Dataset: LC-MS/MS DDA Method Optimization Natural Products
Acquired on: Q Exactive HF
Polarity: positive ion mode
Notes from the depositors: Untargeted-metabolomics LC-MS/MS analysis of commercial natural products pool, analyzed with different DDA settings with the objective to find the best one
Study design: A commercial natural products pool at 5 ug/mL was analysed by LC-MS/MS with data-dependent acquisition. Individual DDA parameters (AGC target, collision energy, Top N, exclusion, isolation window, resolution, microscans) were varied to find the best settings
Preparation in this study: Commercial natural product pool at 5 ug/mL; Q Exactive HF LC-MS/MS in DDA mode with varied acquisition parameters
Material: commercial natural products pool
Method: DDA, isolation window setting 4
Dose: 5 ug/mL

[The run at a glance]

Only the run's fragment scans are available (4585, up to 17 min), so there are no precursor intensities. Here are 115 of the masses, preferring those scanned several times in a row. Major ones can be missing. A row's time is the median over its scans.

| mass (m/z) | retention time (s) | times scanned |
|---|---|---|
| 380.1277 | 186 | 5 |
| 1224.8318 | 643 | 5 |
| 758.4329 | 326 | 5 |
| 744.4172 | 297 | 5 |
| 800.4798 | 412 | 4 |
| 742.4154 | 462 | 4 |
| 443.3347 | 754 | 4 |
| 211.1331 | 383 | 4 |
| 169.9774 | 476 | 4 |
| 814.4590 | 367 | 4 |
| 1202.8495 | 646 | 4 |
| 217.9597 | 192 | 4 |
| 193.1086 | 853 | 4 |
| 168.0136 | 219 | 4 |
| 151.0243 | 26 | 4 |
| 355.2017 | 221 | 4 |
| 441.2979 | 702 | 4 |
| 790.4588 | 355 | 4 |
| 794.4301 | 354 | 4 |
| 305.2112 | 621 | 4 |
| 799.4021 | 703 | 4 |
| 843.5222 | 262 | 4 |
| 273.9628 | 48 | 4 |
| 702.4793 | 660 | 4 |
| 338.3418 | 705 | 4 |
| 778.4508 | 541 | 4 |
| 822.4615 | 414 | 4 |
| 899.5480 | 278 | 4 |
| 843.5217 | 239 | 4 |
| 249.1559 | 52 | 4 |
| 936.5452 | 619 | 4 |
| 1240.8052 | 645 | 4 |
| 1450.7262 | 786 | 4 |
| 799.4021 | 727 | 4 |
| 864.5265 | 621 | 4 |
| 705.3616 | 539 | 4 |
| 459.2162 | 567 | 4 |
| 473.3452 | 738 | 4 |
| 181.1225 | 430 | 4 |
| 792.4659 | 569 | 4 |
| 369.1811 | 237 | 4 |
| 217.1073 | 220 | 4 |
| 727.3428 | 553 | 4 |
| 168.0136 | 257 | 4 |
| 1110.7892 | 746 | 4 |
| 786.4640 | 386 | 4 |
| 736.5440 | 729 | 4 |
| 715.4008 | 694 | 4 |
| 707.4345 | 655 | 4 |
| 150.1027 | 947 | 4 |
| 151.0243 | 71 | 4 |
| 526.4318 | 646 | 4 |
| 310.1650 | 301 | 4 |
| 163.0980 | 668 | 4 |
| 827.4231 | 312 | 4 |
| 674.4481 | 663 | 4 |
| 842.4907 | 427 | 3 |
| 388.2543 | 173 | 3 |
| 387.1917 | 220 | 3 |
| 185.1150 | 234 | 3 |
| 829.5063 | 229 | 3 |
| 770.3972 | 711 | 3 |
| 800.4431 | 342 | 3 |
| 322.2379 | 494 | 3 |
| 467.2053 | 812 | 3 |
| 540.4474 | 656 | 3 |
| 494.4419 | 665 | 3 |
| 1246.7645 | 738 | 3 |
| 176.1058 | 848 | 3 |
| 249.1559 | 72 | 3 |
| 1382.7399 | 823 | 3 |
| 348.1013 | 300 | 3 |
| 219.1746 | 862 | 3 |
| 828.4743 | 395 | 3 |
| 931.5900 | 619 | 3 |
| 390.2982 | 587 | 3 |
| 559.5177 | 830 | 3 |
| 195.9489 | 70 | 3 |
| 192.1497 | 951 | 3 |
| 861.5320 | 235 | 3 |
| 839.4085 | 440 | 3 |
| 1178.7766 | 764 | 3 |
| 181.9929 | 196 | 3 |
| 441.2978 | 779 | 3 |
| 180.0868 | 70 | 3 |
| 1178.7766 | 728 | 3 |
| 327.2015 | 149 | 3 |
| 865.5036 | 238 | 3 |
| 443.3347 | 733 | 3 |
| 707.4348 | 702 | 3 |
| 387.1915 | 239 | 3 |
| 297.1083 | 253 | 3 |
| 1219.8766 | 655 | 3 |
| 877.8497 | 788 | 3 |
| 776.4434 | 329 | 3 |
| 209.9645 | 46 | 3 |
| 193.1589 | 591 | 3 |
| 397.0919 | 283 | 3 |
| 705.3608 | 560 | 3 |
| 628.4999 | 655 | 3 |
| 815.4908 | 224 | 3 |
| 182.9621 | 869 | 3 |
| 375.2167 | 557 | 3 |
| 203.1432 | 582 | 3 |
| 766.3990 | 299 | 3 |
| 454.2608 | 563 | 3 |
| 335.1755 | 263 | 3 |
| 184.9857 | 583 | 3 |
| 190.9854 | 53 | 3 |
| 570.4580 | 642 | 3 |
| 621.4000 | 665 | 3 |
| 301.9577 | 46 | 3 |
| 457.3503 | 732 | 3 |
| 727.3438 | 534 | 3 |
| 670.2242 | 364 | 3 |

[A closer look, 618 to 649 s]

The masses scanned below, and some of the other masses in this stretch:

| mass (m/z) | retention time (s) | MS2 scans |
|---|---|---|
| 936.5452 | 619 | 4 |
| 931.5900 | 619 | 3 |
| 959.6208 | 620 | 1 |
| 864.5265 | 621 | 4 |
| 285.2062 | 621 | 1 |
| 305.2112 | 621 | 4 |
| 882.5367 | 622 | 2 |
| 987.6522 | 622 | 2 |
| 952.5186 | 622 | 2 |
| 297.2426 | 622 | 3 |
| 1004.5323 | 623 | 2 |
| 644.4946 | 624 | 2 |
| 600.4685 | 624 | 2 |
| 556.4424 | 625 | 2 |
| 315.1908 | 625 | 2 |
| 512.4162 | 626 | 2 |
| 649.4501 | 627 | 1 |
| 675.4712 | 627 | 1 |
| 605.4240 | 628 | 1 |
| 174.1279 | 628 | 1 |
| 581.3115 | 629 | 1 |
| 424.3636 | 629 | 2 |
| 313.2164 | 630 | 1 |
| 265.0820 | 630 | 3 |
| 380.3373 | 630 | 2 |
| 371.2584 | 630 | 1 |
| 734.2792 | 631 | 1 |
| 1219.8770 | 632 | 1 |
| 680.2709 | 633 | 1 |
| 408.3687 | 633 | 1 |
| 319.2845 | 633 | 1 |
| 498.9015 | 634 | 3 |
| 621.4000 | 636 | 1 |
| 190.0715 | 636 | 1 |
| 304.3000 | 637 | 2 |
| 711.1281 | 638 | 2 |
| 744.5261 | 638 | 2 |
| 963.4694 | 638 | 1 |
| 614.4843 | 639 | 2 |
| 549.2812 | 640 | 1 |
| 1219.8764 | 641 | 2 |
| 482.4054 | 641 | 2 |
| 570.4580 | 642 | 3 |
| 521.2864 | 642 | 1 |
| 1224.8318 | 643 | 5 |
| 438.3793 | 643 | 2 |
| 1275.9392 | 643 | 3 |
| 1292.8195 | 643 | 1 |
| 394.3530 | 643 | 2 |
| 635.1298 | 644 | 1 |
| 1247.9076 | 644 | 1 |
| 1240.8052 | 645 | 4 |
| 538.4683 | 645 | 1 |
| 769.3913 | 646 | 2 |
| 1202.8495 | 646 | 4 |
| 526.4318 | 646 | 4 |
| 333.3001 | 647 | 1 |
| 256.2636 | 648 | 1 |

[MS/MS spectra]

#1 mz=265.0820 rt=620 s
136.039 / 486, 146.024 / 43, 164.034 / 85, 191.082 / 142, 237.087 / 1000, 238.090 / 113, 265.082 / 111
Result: Composition C12H13N2O5+; not identified further. May be an in-source fragment.
Peaks: 265.082 precursor; 237.087 C11H13N2O4+ (loss of CO); 191.082 C10H11N2O2+ (loss of C2H2O3); 164.034 C8H6NO3+ (loss of C4H7NO2); 136.039 C7H6NO2+ (loss of C5H7NO3)

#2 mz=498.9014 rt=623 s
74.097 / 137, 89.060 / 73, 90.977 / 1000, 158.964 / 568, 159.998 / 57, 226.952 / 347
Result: Likely salt cluster ion.

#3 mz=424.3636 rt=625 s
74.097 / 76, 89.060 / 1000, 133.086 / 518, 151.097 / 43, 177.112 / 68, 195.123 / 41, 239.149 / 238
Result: [M+NH4]+ of C22H46O6; probably Laureth-5, CCCCCCCCCCCCOCCOCCOCCOCCOCCO or a near isomer. Likely class: Organooxygen compounds.
Peaks: 239.149 C10H23O6+ (loss of C12H27N); 195.123 C8H19O5+; 151.097 C6H15O4+
Candidates for C22H46O6 [M+NH4]+, with the chance of each: Laureth-5, CCCCCCCCCCCCOCCOCCOCCOCCOCCO: 0.49; CCCCCCCCCCC(C)OCCOCCOCCOCCOCCO: 0.17; CCCCCCCCCC(CC)OCCOCCOCCOCCOCCO: 0.09; CCCCCCCC(CCCC)OCCOCCOCCOCCOCCO: 0.04; not listed: 0.21

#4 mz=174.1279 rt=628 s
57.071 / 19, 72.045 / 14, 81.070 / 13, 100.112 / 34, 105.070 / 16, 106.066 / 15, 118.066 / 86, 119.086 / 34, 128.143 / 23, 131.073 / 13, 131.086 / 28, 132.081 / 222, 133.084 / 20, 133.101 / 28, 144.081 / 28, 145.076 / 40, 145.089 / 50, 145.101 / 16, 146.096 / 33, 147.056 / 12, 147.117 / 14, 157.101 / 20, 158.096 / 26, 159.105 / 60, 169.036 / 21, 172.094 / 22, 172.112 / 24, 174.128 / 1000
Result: C12H16N+; most likely C12H15N as [M+H]+. No structure assigned.
Peaks: 174.128 precursor; 159.105 C11H13N+•; 158.096 C11H12N+ (loss of CH4); 157.101 C12H13+ (loss of NH3); 147.117 C11H15+ (loss of HCN); 146.096 C10H12N+ (loss of C2H4); 145.101 C11H13+ (loss of CH3N); 145.089 C10H11N+•; 144.081 C10H10N+ (loss of C2H6); 133.101 C10H13+ (loss of C2H3N); 132.081 C9H10N+ (loss of C3H6); 131.086 C10H11+ (loss of C2H5N); 119.086 C9H11+ (loss of C3H5N); 118.066 C8H8N+ (loss of C4H8); 106.066 C7H8N+ (loss of C5H8); 105.070 C8H9+ (loss of C4H7N); 81.070 C6H9+ (loss of C6H7N); 57.071 C4H9+ (loss of C8H7N)
Candidates for C12H15N [M+H]+, with the chance of each: 2,2,4-Trimethyl-1,2-dihydroquinoline, CC1=CC(C)(C)Nc2ccccc21: 0.46; 4-propan-2-yl-1,2-dihydroquinoline, CC(C)C1=CCNc2ccccc21: 0.04; 3-methyl-2-prop-1-en-2-yl-2,3-dihydro-1H-indole, C=C(C)C1Nc2ccccc2C1C: 0.04; not listed: 0.46

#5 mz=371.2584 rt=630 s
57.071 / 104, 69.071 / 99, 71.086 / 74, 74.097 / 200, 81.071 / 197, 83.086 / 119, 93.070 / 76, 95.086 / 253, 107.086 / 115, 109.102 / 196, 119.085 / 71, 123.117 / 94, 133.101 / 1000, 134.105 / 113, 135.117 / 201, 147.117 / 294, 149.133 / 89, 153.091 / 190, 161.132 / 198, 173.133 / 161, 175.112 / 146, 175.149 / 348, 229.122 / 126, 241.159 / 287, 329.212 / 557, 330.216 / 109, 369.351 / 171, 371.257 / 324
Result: Composition C24H35O3+; not identified further.
Peaks: 371.257 precursor; 329.212 C21H29O3+ (loss of C3H6); 241.159 C17H21O+ (loss of C7H14O2); 229.122 C15H17O2+ (loss of C9H18O); 175.149 C13H19+ (loss of C11H16O3); 175.112 C12H15O+ (loss of C12H20O2); 173.133 C13H17+ (loss of C11H18O3); 161.132 C12H17+; 153.091 C9H13O2+; 149.133 C11H17+; 147.117 C11H15+; 135.117 C10H15+; 133.101 C10H13+; 123.117 C9H15+; 119.085 C9H11+; 109.102 C8H13+; 107.086 C8H11+; 95.086 C7H11+; 93.070 C7H9+; 83.086 C6H11+; 81.071 C6H9+; 71.086 C5H11+; 69.071 C5H9+; 57.071 C4H9+

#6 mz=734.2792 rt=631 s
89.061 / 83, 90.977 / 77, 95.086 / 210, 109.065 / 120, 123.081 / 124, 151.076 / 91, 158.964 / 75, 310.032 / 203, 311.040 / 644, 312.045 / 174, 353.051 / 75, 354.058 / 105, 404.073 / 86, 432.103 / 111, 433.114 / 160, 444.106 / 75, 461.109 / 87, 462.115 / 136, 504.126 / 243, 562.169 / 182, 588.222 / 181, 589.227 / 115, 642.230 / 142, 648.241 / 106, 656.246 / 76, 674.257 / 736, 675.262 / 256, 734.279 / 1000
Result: C37H45NNaO13+; most likely C37H45NO13 as [M+Na]+. No structure assigned.
Peaks: 734.279 precursor; 674.257 C35H41NNaO11+ (loss of C2H4O2); 656.246 C35H39NNaO10+ (loss of C2H6O3); 642.230 C31H39NaO13+•; 589.227 C28H38NaO12+ (loss of C9H7NO); 588.222 C31H35NNaO9+ (loss of C6H10O4); 562.169 C28H29NNaO10+ (loss of C9H16O3); 504.126 C25H23NNaO9+; 461.109 C22H21O11+; 444.106 C23H19NNaO7+; 433.114 C21H21O10+; 432.103 C19H21NaO10+•; 404.073 C17H17NaO10+•; 354.058 C16H13NNaO7+; 353.051 C15H13O10+; 311.040 C13H11O9+; 310.032 C14H9NNaO6+; 151.076 C9H11O2+; 123.081 C8H11O+; 109.065 C7H9O+; 95.086 C7H11+; 89.061 C4H9O2+
Candidates for C37H45NO13 [M+Na]+, with the chance of each: 3-hydroxyrifamycin S, COC1C=COC2(C)Oc3c(C)c(O)c4c(c3C2=O)C(=O)C(=O)C(=C4O)NC(=O)C(C)=CC=CC(C)C(O)C(C)C(O)C(C)C(OC(C)=O)C1C: 0.09; Rifamorpholine A, COC1C=COC2(C)Oc3c(C)c(O)c4c5c(c(O)c(O)c4c3C2=O)N=C(O)C(C)(C=CC=C(C)C(O)C(C)C(O)C(C)C(OC(C)=O)C1C)O5: 0.08; COC1C=COC2(C)Oc3cc(O)c4c(O)c(c(C=O)c(O)c4c3C2=O)NC(=O)C(C)=CC=CC(C)C(O)C(C)C(O)C(C)C(OC(C)=O)C1C: 0.04; not listed: 0.79

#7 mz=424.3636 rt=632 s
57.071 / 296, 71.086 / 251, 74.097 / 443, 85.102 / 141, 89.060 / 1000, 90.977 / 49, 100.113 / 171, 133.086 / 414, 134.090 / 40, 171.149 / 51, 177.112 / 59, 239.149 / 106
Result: Composition C22H50NO6+; not identified further. Likely class: Organooxygen compounds.
Peaks: 239.149 C10H23O6+ (loss of C12H27N); 85.102 C6H13+; 71.086 C5H11+; 57.071 C4H9+

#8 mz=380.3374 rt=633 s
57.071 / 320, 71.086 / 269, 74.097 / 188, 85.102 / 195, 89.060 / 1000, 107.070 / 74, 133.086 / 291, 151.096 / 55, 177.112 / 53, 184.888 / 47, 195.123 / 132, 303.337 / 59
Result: [M+NH4]+ of C20H42O5; probably 3,6,9,12-Tetraoxatetracosan-1-ol, CCCCCCCCCCCCOCCOCCOCCOCCO or a near isomer. Likely class: Organooxygen compounds.
Peaks: 195.123 C8H19O5+ (loss of C12H27N); 151.096 C6H15O4+; 107.070 C4H11O3+; 85.102 C6H13+; 71.086 C5H11+; 57.071 C4H9+

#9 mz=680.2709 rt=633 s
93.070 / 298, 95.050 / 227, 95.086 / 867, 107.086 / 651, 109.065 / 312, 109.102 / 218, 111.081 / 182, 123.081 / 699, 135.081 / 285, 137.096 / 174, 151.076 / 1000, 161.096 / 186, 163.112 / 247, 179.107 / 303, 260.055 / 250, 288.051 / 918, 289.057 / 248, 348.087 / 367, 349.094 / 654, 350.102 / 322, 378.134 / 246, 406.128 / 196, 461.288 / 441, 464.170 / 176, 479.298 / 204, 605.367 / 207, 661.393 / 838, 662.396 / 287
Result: Composition C36H42NO12+; not identified further.
Peaks: 464.170 C23H28O10+•; 406.128 C23H20NO6+; 378.134 C22H20NO5+; 350.102 C20H16NO5+; 349.094 C20H15NO5+•; 348.087 C20H14NO5+; 288.051 C14H10NO6+; 260.055 C13H10NO5+; 179.107 C11H15O2+; 163.112 C11H15O+; 161.096 C11H13O+; 151.076 C9H11O2+; 137.096 C9H13O+; 135.081 C9H11O+; 123.081 C8H11O+; 111.081 C7H11O+; 109.102 C8H13+; 109.065 C7H9O+; 107.086 C8H11+; 95.086 C7H11+; 95.050 C6H7O+; 93.070 C7H9+

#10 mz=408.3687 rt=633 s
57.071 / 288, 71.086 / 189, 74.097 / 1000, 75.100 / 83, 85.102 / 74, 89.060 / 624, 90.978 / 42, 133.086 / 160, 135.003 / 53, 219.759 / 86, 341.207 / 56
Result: Composition C22H50NO5+; not identified further. Likely class: Organooxygen compounds.
Peaks: 85.102 C6H13+; 71.086 C5H11+; 57.071 C4H9+

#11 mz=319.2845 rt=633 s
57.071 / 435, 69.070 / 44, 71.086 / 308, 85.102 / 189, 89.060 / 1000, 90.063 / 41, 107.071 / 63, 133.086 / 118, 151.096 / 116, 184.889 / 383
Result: Level 2: Triethylene Glycol Monododecyl Ether | C18H38O4 | [M+H]+ | CCCCCCCCCCCCOCCOCCOCCO Branching and double-bond position are not determined by this spectrum.
Peaks: 151.096 C6H15O4+ (loss of C12H24); 107.071 C4H11O3+; 85.102 C6H13+; 71.086 C5H11+; 57.071 C4H9+

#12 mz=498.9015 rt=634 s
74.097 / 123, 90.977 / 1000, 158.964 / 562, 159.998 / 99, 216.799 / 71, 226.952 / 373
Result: Likely salt cluster ion.

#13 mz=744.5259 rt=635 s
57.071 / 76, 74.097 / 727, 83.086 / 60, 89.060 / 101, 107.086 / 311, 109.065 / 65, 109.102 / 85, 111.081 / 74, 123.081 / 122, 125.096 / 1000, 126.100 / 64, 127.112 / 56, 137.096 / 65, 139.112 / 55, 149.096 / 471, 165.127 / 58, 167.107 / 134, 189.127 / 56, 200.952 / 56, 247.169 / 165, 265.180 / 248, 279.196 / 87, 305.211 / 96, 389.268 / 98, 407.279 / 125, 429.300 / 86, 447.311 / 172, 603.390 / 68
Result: Composition C40H74NO11+; not identified further.
Peaks: 407.279 C24H39O5+; 305.211 C19H29O3+; 279.196 C17H27O3+; 265.180 C16H25O3+; 247.169 C16H23O2+; 189.127 C13H17O+; 167.107 C10H15O2+; 165.127 C11H17O+; 149.096 C10H13O+; 139.112 C9H15O+; 137.096 C9H13O+; 127.112 C8H15O+; 125.096 C8H13O+; 123.081 C8H11O+; 111.081 C7H11O+; 109.102 C8H13+; 109.065 C7H9O+; 107.086 C8H11+; 83.086 C6H11+; 57.071 C4H9+

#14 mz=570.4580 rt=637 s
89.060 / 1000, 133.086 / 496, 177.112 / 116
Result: C29H64NO9+; most likely C29H60O9 as [M+NH4]+. No structure assigned. Likely class: Organooxygen compounds.
Peaks: 177.112 C8H17O4+; 133.086 C6H13O3+; 89.060 C4H9O2+
Candidates for C29H60O9 [M+NH4]+, with the chance of each: CCCCCCCCCCCC(C)OCCOCCOCCOCCOCCOCCOCCOCCO: 0.26; CCCCCCCCCCCCCOCCOCCOCCOCCOCCOCCOCCOCCO: 0.14; CCCCCCCCCCC(CC)OCCOCCOCCOCCOCCOCCOCCOCCO (in silico): 0.04; CCCCCCC(CCCCCC)OCCOCCOCCOCCOCCOCCOCCOCCO (in silico): 0.03; not listed: 0.53

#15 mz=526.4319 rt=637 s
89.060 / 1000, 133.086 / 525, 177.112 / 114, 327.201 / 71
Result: C27H60NO8+; most likely C27H56O8 as [M+NH4]+. No structure assigned. Likely class: Organooxygen compounds.
Peaks: 327.201 C14H31O8+ (loss of C13H29N)
Candidates for C27H56O8 [M+NH4]+, with the chance of each: CCCCCCCCCCCCCOCCOCCOCCOCCOCCOCCOCCO: 0.19; CCCCCCCCCCCC(C)OCCOCCOCCOCCOCCOCCOCCO (in silico): 0.10; not listed: 0.71

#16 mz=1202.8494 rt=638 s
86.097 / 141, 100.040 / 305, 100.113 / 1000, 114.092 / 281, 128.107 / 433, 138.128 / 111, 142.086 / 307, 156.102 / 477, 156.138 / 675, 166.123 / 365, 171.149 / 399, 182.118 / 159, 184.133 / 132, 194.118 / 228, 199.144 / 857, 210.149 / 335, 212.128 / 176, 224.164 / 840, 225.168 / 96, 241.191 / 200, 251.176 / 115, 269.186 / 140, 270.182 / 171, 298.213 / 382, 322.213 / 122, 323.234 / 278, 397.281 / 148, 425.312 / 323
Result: C62H112N11O12+; most likely C62H111N11O12 as [M+H]+. No structure assigned. Likely class: Peptidomimetics.
Peaks: 323.234 C18H31N2O3+; 322.213 C17H28N3O3+; 298.213 C15H28N3O3+; 270.182 C13H24N3O3+; 269.186 C14H25N2O3+; 251.176 C14H23N2O2+; 241.191 C13H25N2O2+; 224.164 C13H22NO2+; 212.128 C11H18NO3+; 210.149 C12H20NO2+; 199.144 C10H19N2O2+; 194.118 C11H16NO2+; 184.133 C10H18NO2+; 182.118 C10H16NO2+; 171.149 C9H19N2O+; 166.123 C10H16NO+; 156.138 C9H18NO+; 156.102 C8H14NO2+; 142.086 C7H12NO2+; 138.128 C9H16N+; 128.107 C7H14NO+; 114.092 C6H12NO+; 100.113 C6H14N+; 100.040 C4H6NO2+; 86.097 C5H12N+

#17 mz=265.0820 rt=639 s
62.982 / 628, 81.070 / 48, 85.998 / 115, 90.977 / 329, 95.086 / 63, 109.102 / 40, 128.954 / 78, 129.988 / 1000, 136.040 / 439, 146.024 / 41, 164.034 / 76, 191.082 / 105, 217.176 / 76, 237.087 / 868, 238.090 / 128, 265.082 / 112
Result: Best ion formula, uncertain: C12H13N2O5+. Some main peaks are unassigned, so the spectrum may be mixed.

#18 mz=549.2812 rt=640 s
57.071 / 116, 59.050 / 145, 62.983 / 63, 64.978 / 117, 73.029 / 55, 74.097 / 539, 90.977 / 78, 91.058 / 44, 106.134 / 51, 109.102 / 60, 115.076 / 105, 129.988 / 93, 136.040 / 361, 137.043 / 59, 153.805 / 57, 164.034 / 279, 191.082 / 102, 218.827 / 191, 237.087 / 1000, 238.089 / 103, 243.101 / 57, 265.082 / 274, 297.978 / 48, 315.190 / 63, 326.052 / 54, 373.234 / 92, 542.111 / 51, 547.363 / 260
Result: [M+H]+ of C28H40N2O9; probably Antimycin A, CCCCCCC1C(=O)OC(C)C(NC(=O)c2cccc(NC=O)c2O)C(=O)OC(C)C1OC(=O)CC(C)C or a near isomer. Likely class: Benzene and substituted derivatives.
Peaks: 373.234 C18H33N2O6+ (loss of C10H8O3); 326.052 C13H12NO9+; 265.082 C12H13N2O5+; 243.101 C15H15O3+; 237.087 C11H13N2O4+; 191.082 C10H11N2O2+; 164.034 C8H6NO3+; 136.040 C7H6NO2+; 115.076 C6H11O2+; 109.102 C8H13+; 74.097 C4H12N+; 73.029 C3H5O2+; 59.050 C3H7O+; 57.071 C4H9+
Candidates for C28H40N2O9 [M+H]+, with the chance of each: Antimycin A, CCCCCCC1C(=O)OC(C)C(NC(=O)c2cccc(NC=O)c2O)C(=O)OC(C)C1OC(=O)CC(C)C: 0.26; Antimycin A1a, CCCCCCC1C(=O)OC(C)C(NC(=O)c2cccc(NC=O)c2O)C(=O)OC(C)C1OC(=O)C(C)CC: 0.22; Antimycin A19, CCCCCC1C(=O)OC(C)C(NC(=O)c2cccc(NC=O)c2O)C(=O)OC(C)C1OC(=O)C(C)C(C)C: 0.05; CCCCC1C(=O)OC(C)C(NC(=O)c2cccc(NC=O)c2O)C(=O)OC(C)C1OC1(CC(C)C)COC1: 0.04; not listed: 0.43

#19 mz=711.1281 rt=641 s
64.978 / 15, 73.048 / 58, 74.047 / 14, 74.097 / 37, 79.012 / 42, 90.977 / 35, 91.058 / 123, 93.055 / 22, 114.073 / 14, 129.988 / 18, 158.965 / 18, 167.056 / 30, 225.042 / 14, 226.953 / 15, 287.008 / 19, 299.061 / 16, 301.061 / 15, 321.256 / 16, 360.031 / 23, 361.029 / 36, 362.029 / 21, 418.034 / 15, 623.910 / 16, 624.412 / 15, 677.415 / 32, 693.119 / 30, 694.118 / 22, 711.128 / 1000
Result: Mass differences fit H2O to 693.119. Small ions: 93.055 C3H9O3+.

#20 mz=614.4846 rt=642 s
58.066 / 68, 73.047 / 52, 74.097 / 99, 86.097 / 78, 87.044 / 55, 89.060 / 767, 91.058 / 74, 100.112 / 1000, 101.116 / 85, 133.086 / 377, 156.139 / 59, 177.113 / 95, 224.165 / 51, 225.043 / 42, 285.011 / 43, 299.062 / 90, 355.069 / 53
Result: Best ion formula, uncertain: C31H68NO10+.
Peaks: 224.165 C13H22NO2+; 177.113 C8H17O4+; 156.139 C9H18NO+; 133.086 C6H13O3+; 89.060 C4H9O2+; 87.044 C4H7O2+

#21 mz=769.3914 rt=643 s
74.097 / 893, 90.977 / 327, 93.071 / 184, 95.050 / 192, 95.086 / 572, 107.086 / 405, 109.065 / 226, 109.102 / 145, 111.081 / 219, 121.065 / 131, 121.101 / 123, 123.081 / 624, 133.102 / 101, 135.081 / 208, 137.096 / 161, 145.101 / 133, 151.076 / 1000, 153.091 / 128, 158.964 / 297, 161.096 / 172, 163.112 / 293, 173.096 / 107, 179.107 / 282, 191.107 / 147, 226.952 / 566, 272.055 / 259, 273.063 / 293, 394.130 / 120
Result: C41H57N2O12+; most likely C41H56N2O12 as [M+H]+. No structure assigned.
Peaks: 394.130 C22H20NO6+; 273.063 C14H11NO5+•; 272.055 C14H10NO5+; 191.107 C12H15O2+; 179.107 C11H15O2+; 173.096 C12H13O+; 163.112 C11H15O+; 161.096 C11H13O+; 153.091 C9H13O2+; 151.076 C9H11O2+; 145.101 C11H13+; 137.096 C9H13O+; 135.081 C9H11O+; 133.102 C10H13+; 123.081 C8H11O+; 121.101 C9H13+; 121.065 C8H9O+; 111.081 C7H11O+; 109.102 C8H13+; 109.065 C7H9O+; 107.086 C8H11+; 95.086 C7H11+; 95.050 C6H7O+; 93.071 C7H9+; 74.097 C4H12N+
Candidates for C41H56N2O12 [M+H]+, with the chance of each: CCN(CC)C(=O)COc1cc2c(O)c3c(O)c(C)c4c(c13)C(=O)C(C)(OC=CC(OC)C(C)C(O)C(C)C(O)C(C)C(O)C(C)C=CC=C(C)C(=O)N2)O4: 0.29; CCCNCc1c2c(O)c3c(O)c(C)c4c(c3c1O)C(=O)C(C)(OC=CC(OC)C(C)C(OC(C)=O)C(C)C(O)C(C)C(O)C(C)C=CC=C(C)C(=O)N2)O4: 0.07; not listed: 0.64

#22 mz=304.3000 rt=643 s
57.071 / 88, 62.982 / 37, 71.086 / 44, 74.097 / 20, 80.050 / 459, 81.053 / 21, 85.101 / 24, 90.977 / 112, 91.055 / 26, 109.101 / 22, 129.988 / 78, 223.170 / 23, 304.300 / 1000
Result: [M]+ of C21H38N; probably Cetylpyridinium, CCCCCCCCCCCCCCCC[n+]1ccccc1 or a near isomer. Likely class: Pyridines and derivatives.
Peaks: 304.300 precursor; 109.101 C8H13+ (loss of C13H25N); 91.055 C7H7+; 85.101 C6H13+; 80.050 C5H6N+; 74.097 C4H12N+; 71.086 C5H11+; 57.071 C4H9+

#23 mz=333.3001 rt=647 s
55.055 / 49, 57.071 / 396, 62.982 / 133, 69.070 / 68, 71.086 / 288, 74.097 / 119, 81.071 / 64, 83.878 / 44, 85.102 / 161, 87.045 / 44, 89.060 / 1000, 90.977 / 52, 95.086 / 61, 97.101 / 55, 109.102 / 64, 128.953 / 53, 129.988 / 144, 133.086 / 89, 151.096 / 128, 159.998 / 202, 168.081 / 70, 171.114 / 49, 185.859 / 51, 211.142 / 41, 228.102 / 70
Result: [M+H]+ of C19H40O4; a weak lead is 2-[2-(2-tridecoxyethoxy)ethoxy]ethanol, CCCCCCCCCCCCCOCCOCCOCCO or something close to it. Likely class: Organooxygen compounds.
Peaks: 151.096 C6H15O4+ (loss of C13H26); 109.102 C8H13+; 97.101 C7H13+; 95.086 C7H11+; 87.045 C4H7O2+; 85.102 C6H13+; 81.071 C6H9+; 71.086 C5H11+; 69.070 C5H9+; 57.071 C4H9+; 55.055 C4H7+

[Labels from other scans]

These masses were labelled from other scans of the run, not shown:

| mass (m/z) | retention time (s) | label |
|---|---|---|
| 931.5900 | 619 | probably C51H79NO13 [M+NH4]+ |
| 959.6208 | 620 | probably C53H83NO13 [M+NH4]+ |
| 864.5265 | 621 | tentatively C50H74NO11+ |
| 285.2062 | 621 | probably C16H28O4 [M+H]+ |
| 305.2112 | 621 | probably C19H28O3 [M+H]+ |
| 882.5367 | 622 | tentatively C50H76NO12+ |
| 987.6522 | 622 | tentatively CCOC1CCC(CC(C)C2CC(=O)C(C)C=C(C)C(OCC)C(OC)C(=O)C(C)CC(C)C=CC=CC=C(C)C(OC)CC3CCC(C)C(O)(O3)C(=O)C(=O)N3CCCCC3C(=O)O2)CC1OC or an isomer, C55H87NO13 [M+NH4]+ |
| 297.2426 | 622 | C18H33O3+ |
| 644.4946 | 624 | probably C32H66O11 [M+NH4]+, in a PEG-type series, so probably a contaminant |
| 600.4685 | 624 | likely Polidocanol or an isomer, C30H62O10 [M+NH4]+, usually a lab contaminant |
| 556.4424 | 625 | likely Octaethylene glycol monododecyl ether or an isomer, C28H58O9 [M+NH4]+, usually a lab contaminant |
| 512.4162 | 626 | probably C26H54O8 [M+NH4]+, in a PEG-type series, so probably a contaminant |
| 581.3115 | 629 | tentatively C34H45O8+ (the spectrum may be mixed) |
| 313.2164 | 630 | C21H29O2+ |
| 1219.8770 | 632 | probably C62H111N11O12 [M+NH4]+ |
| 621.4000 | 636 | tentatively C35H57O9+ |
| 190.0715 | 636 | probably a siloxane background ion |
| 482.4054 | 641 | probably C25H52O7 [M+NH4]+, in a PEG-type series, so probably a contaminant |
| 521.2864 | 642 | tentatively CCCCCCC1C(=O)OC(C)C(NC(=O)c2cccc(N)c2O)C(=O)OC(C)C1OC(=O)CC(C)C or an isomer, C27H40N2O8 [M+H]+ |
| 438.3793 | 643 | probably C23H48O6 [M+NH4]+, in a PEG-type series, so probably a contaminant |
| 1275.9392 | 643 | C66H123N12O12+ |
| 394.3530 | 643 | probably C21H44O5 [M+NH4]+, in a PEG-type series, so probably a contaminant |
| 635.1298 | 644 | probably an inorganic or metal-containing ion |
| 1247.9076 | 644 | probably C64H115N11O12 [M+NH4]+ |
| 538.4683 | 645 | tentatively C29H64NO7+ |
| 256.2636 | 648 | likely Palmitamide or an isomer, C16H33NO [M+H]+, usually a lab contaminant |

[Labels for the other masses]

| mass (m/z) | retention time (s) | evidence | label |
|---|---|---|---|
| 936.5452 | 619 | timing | probably [M+Na]+ of the molecule that gives 931.5900 (C51H79NO13) |
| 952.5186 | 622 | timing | probably [M+K]+ of the molecule that gives 931.5900 (C51H79NO13) |
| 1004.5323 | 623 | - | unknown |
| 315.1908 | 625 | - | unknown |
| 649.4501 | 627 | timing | probably [M+Na]+ of the molecule that gives 644.4946 (C32H66O11), in a PEG-type series, so probably a contaminant |
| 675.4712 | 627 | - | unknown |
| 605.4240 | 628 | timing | probably [M+Na]+ of the molecule that gives 600.4685 (likely Polidocanol or an isomer), usually a lab contaminant |
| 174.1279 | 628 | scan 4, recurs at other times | probably C12H15N [M+H]+ (perhaps background, or a peak's tail) |
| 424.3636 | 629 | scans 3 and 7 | likely Laureth-5 or an isomer, C22H46O6 [M+NH4]+, usually a lab contaminant |
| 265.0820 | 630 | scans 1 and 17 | C12H13N2O5+ |
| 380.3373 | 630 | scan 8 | likely 3,6,9,12-Tetraoxatetracosan-1-ol or an isomer, C20H42O5 [M+NH4]+, usually a lab contaminant |
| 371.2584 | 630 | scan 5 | C24H35O3+ |
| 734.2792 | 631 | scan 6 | probably C37H45NO13 [M+Na]+ |
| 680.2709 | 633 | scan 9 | C36H42NO12+ |
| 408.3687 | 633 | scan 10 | C22H50NO5+ |
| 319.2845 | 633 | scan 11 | putatively Triethylene Glycol Monododecyl Ether or an isomer, C18H38O4 [M+H]+, usually a lab contaminant |
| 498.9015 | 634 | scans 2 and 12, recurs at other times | probably a salt cluster ion (perhaps background, or a peak's tail) |
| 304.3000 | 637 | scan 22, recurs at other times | likely Cetylpyridinium or an isomer, C21H38N [M]+, usually a lab contaminant (perhaps background, or a peak's tail) |
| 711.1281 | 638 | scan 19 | unknown |
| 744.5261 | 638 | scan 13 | C40H74NO11+ |
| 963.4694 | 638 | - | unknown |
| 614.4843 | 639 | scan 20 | tentatively C31H68NO10+ |
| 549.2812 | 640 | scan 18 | likely Antimycin A or an isomer, C28H40N2O9 [M+H]+ |
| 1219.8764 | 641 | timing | probably [M+NH4]+ of the molecule that gives 1202.8495 (C62H111N11O12) |
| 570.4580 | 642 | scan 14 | probably C29H60O9 [M+NH4]+, in a PEG-type series, so probably a contaminant |
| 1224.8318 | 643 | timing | probably [M+Na]+ of the molecule that gives 1202.8495 (C62H111N11O12) |
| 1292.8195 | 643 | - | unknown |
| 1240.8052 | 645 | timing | probably [M+K]+ of the molecule that gives 1202.8495 (C62H111N11O12) |
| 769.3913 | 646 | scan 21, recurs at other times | probably C41H56N2O12 [M+H]+ (perhaps background, or a peak's tail) |
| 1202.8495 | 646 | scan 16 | probably C62H111N11O12 [M+H]+ |
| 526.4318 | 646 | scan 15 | probably C27H56O8 [M+NH4]+, in a PEG-type series, so probably a contaminant |
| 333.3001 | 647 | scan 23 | tentatively 2-[2-(2-tridecoxyethoxy)ethoxy]ethanol or an isomer, C19H40O4 [M+H]+, usually a lab contaminant |

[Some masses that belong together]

- At 619 s, 3 masses probably come from one molecule, C51H79NO13: 931.5900 [M+NH4]+, 936.5452 [M+Na]+ and 952.5186 [M+K]+.
- At 624 s, 2 masses probably come from one molecule, C32H66O11, in a PEG-type series, so probably a contaminant: 644.4946 [M+NH4]+ and 649.4501 [M+Na]+.
- At 624 s, 2 masses probably come from one molecule, likely Polidocanol or an isomer (C30H62O10), usually a lab contaminant: 600.4685 [M+NH4]+ and 605.4240 [M+Na]+.
- At 646 s, 4 masses probably come from one molecule, C62H111N11O12: 1202.8495 [M+H]+, 1224.8318 [M+Na]+, 1219.8764 [M+NH4]+ and 1240.8052 [M+K]+.